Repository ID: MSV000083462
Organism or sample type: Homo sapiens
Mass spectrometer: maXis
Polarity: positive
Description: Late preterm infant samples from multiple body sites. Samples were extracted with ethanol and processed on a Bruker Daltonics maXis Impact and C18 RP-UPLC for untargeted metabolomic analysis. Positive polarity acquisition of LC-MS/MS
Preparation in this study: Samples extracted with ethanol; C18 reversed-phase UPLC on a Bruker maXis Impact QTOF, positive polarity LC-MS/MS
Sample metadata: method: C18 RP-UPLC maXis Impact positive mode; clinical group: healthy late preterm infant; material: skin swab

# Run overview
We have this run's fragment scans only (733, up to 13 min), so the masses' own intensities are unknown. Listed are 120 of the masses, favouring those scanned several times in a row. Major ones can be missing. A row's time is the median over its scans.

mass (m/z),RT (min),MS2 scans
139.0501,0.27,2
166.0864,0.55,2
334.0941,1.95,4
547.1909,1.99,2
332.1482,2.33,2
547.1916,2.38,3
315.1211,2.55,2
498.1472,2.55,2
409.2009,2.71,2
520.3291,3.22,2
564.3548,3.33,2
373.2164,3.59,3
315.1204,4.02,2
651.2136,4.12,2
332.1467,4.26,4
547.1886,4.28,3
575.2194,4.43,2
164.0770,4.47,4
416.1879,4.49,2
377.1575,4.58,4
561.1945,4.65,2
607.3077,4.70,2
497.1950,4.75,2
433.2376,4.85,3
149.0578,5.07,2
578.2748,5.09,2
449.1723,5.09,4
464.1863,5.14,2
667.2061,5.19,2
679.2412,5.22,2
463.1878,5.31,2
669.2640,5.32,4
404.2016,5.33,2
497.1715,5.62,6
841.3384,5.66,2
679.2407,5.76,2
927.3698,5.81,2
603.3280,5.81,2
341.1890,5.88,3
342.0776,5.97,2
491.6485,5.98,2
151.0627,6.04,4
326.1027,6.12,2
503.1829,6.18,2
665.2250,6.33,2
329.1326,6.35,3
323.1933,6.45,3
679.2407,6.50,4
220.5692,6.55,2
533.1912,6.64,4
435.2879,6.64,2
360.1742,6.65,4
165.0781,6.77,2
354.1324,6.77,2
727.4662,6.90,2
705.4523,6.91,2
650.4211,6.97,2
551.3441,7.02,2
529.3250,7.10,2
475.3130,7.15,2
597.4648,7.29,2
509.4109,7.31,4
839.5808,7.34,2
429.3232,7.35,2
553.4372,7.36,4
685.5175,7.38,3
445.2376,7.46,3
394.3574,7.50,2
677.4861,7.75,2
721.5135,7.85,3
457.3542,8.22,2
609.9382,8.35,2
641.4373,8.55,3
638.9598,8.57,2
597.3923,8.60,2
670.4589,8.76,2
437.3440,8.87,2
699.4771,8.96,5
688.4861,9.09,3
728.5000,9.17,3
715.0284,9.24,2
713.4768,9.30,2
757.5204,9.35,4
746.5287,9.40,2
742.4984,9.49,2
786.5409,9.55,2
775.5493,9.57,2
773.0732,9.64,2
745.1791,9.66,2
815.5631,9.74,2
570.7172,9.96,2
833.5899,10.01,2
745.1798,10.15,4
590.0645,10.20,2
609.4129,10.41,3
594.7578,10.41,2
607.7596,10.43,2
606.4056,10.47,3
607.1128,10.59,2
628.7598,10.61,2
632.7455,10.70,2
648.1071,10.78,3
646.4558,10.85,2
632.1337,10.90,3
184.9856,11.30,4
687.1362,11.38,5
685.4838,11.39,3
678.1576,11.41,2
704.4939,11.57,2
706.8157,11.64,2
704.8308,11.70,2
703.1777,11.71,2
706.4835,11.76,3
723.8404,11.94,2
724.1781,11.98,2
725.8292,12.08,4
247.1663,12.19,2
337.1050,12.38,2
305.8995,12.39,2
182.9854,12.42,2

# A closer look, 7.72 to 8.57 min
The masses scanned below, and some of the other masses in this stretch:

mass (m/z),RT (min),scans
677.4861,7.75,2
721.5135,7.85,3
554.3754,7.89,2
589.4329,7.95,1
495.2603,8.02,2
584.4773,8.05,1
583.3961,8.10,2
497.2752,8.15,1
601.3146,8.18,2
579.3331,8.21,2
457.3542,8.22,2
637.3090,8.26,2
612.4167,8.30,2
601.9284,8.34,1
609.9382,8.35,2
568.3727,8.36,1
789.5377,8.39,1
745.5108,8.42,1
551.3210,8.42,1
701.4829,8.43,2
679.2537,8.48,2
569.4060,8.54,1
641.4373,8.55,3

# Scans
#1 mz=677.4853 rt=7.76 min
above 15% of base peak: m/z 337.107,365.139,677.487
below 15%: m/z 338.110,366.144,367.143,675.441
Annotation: Tentative composition C34H70NaO11+. This ion alone may not settle the call.

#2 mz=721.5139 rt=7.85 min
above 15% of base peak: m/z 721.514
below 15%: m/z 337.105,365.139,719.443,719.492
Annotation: Tentative composition C36H74NaO12+. This ion alone may not settle the call.

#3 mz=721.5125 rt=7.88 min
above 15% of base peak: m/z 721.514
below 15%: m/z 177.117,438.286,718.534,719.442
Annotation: Tentative composition C36H74NaO12+. This ion alone may not settle the call.

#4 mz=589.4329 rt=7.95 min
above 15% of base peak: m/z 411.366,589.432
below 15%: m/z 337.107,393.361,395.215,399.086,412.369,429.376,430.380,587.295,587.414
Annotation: Tentative composition C30H62NaO9+. This ion alone may not settle the call.

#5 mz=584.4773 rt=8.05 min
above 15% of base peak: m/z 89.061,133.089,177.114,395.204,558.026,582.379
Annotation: Tentative composition C30H66NO9+. A better scan would help confirm this. Estimated probability 0.68.
Peaks: 89.061 C4H9O2+ | 177.114 C8H17O4+

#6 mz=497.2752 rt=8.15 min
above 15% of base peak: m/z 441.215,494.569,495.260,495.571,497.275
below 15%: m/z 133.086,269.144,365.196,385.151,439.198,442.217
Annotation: Tentative composition C24H41N4O5S+. A better scan would help confirm this.

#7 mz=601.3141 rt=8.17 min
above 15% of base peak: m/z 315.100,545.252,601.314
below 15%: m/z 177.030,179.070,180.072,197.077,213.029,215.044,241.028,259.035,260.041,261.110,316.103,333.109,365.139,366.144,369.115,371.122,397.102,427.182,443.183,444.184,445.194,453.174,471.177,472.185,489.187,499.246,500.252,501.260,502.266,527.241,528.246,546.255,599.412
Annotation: Likely formula C28H51O10P ([M+Na]+, ion C28H51NaO10P+). A better scan would help confirm this. Estimated probability 0.77.
Peaks: 443.183 C19H33NaO8P+ | 445.194 C19H35NaO8P+ | 471.177 C20H33NaO9P+ | 527.241 C24H41NaO9P+ loss of C4H10O | 545.252 C24H43NaO10P+ loss of C4H8 | 601.314 precursor

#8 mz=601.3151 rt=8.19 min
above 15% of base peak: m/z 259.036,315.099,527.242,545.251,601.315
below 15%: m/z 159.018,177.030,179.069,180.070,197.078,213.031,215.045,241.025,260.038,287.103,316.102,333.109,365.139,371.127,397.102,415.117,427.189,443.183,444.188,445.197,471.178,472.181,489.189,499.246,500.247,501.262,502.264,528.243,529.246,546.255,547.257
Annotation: Likely formula C28H51O10P ([M+Na]+, ion C28H51NaO10P+). A better scan would help confirm this. Estimated probability 0.76.
Peaks: 427.189 C19H33NaO7P+ | 443.183 C19H33NaO8P+ | 471.178 C20H33NaO9P+ | 527.242 C24H41NaO9P+ loss of C4H10O | 545.251 C24H43NaO10P+ loss of C4H8 | 601.315 precursor

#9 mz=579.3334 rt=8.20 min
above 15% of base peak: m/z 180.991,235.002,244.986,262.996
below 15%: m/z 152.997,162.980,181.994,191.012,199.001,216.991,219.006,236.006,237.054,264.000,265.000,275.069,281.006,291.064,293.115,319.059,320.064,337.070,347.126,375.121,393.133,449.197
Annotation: Elutes with scan 7, and together they fit one molecule, C28H51O10P, as [M+Na]+ there and [M+H]+ here. That would make the ion C28H52O10P+.
Peaks: 152.997 C3H6O5P+ | 162.980 C4H4O5P+ | 180.991 C4H6O6P+ | 216.991 C7H6O6P+ | 244.986 C8H6O7P+ | 393.133 C16H26O9P+ | 449.197 C20H34O9P+
Structure candidates for C28H51O10P [M+H]+, most likely first: CCCCOC(=O)CC(C(=O)OCCCC)P(=O)(OCCCC)C(CC(=O)OCCCC)C(=O)OCCCC (in silico) 13% | none of these 87%

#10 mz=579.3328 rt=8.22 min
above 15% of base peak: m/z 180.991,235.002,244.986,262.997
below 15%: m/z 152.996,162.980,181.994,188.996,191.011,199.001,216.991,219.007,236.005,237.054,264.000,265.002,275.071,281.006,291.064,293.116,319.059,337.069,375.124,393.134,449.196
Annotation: Elutes with scan 7, and together they fit one molecule, C28H51O10P, as [M+Na]+ there and [M+H]+ here. So this ion is probably C28H52O10P+.
Peaks: 152.996 C3H6O5P+ | 162.980 C4H4O5P+ | 180.991 C4H6O6P+ | 216.991 C7H6O6P+ | 244.986 C8H6O7P+ | 393.134 C16H26O9P+ | 449.196 C20H34O9P+
Structure candidates for C28H51O10P [M+H]+, most likely first: CCCCOC(=O)CC(C(=O)OCCCC)P(=O)(OCCCC)C(CC(=O)OCCCC)C(=O)OCCCC (in silico) 13% | none of these 87%

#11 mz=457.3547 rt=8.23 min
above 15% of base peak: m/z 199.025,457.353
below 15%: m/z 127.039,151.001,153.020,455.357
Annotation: Tentative composition C24H50NaO6+. This ion alone may not settle the call.

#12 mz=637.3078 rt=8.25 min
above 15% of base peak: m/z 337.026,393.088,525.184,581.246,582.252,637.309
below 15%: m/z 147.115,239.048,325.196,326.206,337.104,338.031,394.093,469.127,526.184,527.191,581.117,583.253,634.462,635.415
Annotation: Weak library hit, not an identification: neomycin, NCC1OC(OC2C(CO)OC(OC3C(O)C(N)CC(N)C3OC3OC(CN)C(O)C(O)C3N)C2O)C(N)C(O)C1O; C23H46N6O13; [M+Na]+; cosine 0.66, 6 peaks. Neutral losses: C4H8 to 581.246.

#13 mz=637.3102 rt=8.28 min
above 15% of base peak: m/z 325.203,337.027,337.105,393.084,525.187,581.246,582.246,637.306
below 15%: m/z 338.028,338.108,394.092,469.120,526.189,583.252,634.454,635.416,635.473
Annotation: Tentative formulas, best first: C29H49O15+ 0.14. Neutral losses: C4H8 to 581.246.

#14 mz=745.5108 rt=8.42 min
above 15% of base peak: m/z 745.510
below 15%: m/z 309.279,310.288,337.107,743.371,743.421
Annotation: Tentative composition C38H74NaO12+. This ion alone may not settle the call.

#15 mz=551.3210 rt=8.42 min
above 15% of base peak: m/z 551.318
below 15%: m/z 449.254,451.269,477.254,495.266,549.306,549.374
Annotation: Tentative composition C28H48NaO9+. This ion alone may not settle the call.

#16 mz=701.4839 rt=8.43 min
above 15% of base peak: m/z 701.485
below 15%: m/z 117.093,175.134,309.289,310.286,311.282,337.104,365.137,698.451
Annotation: Tentative composition C36H70NaO11+. A better scan would help confirm this.

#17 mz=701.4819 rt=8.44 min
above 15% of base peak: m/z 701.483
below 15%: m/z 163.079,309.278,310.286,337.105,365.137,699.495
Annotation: Tentative composition C36H70NaO11+. A better scan would help confirm this.

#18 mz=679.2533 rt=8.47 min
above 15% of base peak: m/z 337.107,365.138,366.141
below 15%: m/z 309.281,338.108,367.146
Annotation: Tentative formulas, best first: C40H39O10+ 0.19.

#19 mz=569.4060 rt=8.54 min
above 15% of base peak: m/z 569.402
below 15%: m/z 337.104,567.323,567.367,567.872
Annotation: Tentative composition C30H58NaO8+. This ion alone may not settle the call.

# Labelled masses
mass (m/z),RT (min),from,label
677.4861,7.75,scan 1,tentatively C34H70NaO11+
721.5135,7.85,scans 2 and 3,tentatively C36H74NaO12+
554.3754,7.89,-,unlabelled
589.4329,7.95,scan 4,tentatively C30H62NaO9+
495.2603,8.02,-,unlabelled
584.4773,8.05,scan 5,tentatively C30H66NO9+
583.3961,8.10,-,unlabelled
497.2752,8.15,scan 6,tentatively C24H41N4O5S+
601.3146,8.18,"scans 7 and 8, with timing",probably [M+Na]+ of the molecule that gives 579.3331 (C28H51O10P)
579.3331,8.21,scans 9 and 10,probably C28H51O10P [M+H]+
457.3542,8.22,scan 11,tentatively C24H50NaO6+
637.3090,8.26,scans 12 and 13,unlabelled
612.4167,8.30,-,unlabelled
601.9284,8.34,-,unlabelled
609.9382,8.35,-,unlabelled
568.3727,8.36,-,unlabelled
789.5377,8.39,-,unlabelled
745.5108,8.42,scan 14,tentatively C38H74NaO12+
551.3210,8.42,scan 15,tentatively C28H48NaO9+
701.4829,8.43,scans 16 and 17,tentatively C36H70NaO11+
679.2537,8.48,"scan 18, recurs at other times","unlabelled (perhaps background, or a peak's tail)"
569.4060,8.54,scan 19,tentatively C30H58NaO8+
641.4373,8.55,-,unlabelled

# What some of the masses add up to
- At 8.21 min, 2 masses probably come from one molecule, C28H51O10P: 579.3331 [M+H]+ and 601.3146 [M+Na]+.